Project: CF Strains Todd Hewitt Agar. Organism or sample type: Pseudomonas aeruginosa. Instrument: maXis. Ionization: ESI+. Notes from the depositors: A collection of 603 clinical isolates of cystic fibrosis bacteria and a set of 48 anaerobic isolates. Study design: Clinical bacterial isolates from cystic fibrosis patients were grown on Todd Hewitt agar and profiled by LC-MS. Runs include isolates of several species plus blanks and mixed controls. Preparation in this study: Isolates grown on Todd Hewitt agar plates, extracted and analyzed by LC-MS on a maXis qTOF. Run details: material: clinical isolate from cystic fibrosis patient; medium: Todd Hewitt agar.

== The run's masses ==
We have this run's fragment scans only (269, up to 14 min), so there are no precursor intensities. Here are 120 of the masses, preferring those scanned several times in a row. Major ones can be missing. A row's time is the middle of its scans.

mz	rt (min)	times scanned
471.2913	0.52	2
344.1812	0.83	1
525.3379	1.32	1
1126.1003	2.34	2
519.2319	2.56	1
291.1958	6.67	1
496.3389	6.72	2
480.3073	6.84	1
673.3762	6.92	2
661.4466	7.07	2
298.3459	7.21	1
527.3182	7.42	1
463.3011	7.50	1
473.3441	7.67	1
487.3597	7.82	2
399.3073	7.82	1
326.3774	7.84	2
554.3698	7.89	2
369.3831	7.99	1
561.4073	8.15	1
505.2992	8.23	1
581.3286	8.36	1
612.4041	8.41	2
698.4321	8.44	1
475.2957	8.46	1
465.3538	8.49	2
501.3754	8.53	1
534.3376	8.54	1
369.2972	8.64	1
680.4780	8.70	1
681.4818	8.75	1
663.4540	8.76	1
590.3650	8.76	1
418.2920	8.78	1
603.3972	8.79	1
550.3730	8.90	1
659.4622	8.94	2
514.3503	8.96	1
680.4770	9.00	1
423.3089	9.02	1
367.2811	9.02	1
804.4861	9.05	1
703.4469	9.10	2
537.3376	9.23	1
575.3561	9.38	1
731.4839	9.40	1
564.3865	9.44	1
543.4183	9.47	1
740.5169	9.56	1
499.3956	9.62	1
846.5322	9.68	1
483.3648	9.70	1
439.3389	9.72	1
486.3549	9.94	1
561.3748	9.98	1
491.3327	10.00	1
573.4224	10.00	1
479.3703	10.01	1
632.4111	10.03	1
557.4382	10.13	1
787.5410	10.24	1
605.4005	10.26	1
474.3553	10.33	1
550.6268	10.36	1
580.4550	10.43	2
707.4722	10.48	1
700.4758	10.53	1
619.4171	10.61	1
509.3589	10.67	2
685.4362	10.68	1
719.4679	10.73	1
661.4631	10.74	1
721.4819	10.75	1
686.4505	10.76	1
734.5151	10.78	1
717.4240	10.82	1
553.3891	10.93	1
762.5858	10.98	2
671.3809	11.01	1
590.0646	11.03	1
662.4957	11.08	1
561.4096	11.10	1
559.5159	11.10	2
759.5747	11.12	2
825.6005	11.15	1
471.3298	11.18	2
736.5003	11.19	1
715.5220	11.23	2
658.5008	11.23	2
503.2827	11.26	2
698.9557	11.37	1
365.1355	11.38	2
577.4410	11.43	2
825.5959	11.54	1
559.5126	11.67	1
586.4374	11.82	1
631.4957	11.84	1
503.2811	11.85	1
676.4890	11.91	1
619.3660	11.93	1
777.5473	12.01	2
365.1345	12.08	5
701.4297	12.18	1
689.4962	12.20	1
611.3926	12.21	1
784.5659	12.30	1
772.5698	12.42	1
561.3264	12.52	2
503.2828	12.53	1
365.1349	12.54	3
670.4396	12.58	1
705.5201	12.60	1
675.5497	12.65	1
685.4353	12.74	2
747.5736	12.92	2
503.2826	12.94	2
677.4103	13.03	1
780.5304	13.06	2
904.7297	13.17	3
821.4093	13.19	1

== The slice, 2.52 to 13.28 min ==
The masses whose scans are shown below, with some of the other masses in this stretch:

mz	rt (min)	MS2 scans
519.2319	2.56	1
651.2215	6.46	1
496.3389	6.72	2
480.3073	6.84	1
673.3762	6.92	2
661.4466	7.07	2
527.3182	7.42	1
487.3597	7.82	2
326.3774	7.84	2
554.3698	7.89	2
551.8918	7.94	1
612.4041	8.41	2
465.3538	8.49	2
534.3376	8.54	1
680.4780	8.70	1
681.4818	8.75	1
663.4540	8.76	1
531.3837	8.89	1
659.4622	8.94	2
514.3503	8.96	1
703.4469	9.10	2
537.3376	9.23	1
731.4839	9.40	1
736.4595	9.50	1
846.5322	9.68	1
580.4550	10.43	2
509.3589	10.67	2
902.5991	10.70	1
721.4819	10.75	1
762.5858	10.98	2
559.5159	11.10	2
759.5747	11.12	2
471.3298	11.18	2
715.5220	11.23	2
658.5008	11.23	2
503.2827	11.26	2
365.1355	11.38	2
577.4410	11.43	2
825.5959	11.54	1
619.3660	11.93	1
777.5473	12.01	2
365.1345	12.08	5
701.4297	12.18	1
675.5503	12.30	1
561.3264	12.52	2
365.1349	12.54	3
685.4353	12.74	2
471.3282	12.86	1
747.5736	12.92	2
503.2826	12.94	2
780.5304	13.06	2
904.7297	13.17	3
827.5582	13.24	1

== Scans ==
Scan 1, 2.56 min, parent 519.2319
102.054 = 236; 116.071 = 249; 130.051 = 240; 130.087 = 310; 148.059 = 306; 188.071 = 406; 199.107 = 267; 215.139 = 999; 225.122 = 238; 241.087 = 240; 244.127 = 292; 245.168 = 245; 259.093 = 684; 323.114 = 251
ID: By mass alone: 130.087 C6H12NO2+, 116.071 C5H10NO2+, 102.054 C4H8NO2+. No formula scored well. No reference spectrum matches.

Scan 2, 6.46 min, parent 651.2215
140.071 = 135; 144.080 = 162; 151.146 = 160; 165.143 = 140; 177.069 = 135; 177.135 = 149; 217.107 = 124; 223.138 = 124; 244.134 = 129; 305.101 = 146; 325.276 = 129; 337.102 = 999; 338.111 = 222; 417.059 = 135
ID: Tentatively Diethylene glycol dibenzoate, O=C(OCCOCCOC(=O)c1ccccc1)c1ccccc1 (C18H18O5, [2M+Na]+). This ion alone may not settle the call. Confidence 0.51.
Assigned peaks:
  m/z 305.101 C16H17O6+
  m/z 217.107 C10H17O5+
  m/z 177.069 C14H9+

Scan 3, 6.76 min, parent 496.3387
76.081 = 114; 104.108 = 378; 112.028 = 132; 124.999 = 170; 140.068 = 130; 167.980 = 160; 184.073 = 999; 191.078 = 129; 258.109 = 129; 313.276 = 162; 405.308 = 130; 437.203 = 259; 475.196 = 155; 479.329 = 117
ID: LPC 16:0, C24H50NO7P, [M+H]+; lysophosphatidylcholine by its class-specific fragments.
Assigned peaks:
  m/z 258.109 C8H21NO6P+
  m/z 184.073 C5H15NO4P+
  m/z 124.999 C2H6O4P+
  m/z 104.108 C5H14NO+

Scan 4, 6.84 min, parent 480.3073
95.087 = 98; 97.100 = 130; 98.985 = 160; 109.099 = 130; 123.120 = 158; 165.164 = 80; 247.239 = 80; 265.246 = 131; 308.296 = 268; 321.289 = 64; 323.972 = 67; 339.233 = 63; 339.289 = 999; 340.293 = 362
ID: LPE 18:1, C23H46NO7P, [M+H]+; lysophosphatidylethanolamine by its class-specific fragments.
Assigned peaks:
  m/z 339.289 C21H39O3+
  m/z 308.296 C20H38NO+
  m/z 247.239 C18H31+
  m/z 165.164 C12H21+
  m/z 98.985 H4O4P+
  m/z 97.100 C7H13+

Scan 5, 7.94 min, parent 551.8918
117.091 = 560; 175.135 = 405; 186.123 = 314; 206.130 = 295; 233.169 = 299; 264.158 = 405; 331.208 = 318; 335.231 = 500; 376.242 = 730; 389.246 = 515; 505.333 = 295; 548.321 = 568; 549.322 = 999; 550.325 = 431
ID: By mass alone: 117.091 C6H13O2+. No formula scored well. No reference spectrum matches.

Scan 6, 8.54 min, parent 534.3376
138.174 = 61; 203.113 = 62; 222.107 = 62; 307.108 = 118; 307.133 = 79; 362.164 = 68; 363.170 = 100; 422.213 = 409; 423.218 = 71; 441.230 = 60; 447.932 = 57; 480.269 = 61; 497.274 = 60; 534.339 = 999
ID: No formula scored well. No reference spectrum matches.

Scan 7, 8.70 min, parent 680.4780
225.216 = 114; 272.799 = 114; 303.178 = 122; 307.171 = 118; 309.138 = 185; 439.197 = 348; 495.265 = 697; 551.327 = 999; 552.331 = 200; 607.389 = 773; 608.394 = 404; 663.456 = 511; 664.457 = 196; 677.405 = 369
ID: [M+NH4]+ of C42H63O4P, probably Tris(2,4-di-tert-butylphenyl)phosphate, CC(C)(C)c1ccc(OP(=O)(Oc2ccc(C(C)(C)C)cc2C(C)(C)C)Oc2ccc(C(C)(C)C)cc2C(C)(C)C)c(C(C)(C)C)c1. Confidence 0.79.
Assigned peaks:
  m/z 663.456 C42H64O4P+ (NH3 lost)
  m/z 607.389 C38H56O4P+ (C4H11N lost)
  m/z 551.327 C34H48O4P+
  m/z 495.265 C30H40O4P+
Candidates for C42H63O4P [M+NH4]+, with the chance of each:
  0.79 Tris(2,4-di-tert-butylphenyl)phosphate, CC(C)(C)c1ccc(OP(=O)(Oc2ccc(C(C)(C)C)cc2C(C)(C)C)Oc2ccc(C(C)(C)C)cc2C(C)(C)C)c(C(C)(C)C)c1
  0.21 other

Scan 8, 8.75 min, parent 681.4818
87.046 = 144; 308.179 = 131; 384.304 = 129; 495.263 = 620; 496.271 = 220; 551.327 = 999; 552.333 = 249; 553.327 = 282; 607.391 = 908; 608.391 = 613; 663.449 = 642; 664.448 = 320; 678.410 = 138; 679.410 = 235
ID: Tentative composition C42H67NO4P+. What was isolated is the M+1 isotope of that ion. Confidence 0.79.

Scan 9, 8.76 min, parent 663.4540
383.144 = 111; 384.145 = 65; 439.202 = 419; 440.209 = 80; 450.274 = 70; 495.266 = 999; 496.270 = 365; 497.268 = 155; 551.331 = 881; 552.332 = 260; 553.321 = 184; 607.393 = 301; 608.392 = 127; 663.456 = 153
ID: Comes out with scan 7, and the two masses fit one molecule, C42H63O4P, as [M+NH4]+ there and [M+H]+ here. Formula C42H63O4P, ion [M+H]+. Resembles Tris(2,4-di-tert-butylphenyl)phosphate (CC(C)(C)c1cc(C(C)(C)C)ccc1OP(=O)(Oc1ccc(C(C)(C)C)cc1C(C)(C)C)Oc1ccc(C(C)(C)C)cc1C(C)(C)C) but not peak for peak; possibly an isomer.
Assigned peaks:
  m/z 663.456 C42H64O4P+ (precursor)
  m/z 607.393 C38H56O4P+ (C4H8 lost)
  m/z 551.331 C34H48O4P+
  m/z 495.266 C30H40O4P+
  m/z 439.202 C26H32O4P+

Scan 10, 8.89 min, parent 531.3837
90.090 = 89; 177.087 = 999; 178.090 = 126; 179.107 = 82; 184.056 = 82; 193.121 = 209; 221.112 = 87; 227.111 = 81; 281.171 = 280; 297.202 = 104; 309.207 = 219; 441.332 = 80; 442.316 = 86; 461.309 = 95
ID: By mass alone: 90.090 C4H12NO+. No formula scored well. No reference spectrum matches.

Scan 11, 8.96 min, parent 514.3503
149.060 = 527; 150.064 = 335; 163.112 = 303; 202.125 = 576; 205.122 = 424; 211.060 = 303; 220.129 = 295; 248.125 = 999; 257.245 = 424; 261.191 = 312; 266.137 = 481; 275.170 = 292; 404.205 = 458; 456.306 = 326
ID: By mass alone: 163.112 C11H15O+. No formula scored well. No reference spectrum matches.

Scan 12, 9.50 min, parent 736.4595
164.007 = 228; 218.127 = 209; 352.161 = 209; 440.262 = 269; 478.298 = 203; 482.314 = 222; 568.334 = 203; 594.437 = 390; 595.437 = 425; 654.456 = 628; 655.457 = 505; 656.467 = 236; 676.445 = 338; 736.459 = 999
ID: Precursor loses C2H8NO4P to 595.437. No formula scored well. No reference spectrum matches.

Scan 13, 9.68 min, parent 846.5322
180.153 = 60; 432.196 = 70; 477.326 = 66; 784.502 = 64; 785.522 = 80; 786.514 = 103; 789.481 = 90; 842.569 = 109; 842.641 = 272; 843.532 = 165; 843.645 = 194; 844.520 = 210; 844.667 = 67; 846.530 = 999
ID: Precursor loses C2H4O2 to 786.514. No formula scored well. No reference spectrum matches.

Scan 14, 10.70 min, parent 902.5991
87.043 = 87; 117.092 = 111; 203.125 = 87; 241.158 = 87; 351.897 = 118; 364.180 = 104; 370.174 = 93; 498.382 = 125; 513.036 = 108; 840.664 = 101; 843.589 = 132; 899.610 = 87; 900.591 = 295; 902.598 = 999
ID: By mass alone: 87.043 C4H7O2+. No formula scored well. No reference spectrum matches.

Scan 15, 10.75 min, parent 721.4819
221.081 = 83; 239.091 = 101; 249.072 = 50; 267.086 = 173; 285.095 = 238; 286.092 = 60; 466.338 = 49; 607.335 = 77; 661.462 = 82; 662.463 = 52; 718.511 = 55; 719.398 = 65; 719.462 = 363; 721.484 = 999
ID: Precursor loses C2H4O2 to 661.462. Candidate ion formulas, none certain: C41H70O8P+, score 0.17. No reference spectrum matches.

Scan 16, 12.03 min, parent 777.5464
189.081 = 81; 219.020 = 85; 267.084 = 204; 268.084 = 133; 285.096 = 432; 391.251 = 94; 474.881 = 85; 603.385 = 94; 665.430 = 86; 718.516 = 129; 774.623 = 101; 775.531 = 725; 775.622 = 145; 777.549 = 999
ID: No formula scored well. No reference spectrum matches.

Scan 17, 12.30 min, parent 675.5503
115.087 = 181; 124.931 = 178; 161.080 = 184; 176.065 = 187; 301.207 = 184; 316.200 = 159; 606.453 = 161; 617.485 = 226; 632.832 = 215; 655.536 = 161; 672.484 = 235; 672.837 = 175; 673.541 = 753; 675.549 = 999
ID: By mass alone: 115.087 C5H11N2O+. No formula scored well. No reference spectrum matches.

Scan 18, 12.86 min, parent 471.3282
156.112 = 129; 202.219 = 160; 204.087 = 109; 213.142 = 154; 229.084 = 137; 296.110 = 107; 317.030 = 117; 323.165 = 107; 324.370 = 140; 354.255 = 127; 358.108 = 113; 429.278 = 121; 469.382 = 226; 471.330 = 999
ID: Precursor loses C3H6 to 429.278. No formula scored well. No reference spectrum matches.

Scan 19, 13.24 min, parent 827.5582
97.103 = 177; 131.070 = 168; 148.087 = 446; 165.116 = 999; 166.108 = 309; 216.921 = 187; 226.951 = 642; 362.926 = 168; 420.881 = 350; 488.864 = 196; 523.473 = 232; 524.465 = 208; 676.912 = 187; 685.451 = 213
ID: No formula scored well. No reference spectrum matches.

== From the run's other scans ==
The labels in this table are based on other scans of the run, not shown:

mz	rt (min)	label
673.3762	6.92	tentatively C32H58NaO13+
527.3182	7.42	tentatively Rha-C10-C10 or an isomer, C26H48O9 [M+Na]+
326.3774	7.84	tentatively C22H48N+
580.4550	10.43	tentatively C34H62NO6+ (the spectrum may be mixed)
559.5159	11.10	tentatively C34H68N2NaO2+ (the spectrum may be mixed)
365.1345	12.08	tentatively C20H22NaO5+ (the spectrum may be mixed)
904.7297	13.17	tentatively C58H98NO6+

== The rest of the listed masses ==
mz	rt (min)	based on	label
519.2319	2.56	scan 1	unknown
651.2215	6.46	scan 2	tentatively Diethylene glycol dibenzoate, C18H18O5 [2M+Na]+, usually a lab contaminant
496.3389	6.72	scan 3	LPC 16:0, C24H50NO7P [M+H]+
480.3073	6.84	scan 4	LPE 18:1, C23H46NO7P [M+H]+
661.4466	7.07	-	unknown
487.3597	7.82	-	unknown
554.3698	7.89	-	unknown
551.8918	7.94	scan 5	unknown
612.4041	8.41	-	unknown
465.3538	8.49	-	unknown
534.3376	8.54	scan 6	unknown
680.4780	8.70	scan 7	likely Tris(2,4-di-tert-butylphenyl)phosphate, C42H63O4P [M+NH4]+, usually a lab contaminant
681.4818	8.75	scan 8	perhaps an isotope peak of C42H67NO4P+
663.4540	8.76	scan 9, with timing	probably [M+H]+ of the molecule that gives 680.4780 (likely Tris(2,4-di-tert-butylphenyl)phosphate), usually a lab contaminant
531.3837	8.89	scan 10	unknown
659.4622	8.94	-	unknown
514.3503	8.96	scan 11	unknown
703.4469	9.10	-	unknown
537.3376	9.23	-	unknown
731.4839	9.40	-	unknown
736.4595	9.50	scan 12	unknown
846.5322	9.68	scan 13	unknown
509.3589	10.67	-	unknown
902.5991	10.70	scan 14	unknown
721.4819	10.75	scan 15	unknown
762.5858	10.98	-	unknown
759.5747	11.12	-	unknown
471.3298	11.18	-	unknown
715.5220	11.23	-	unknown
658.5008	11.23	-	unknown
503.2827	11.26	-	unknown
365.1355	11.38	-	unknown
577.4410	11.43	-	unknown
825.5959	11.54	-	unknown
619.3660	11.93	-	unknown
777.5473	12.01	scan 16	unknown
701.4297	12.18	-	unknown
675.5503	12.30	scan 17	unknown
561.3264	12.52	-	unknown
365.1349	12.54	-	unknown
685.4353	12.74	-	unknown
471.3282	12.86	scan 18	unknown
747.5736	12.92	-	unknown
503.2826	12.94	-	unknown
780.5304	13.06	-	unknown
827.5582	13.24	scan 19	unknown

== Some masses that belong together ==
- At 8.70 min, 2 masses probably come from one molecule, likely Tris(2,4-di-tert-butylphenyl)phosphate (C42H63O4P), usually a lab contaminant: 680.4780 [M+NH4]+ and 663.4540 [M+H]+.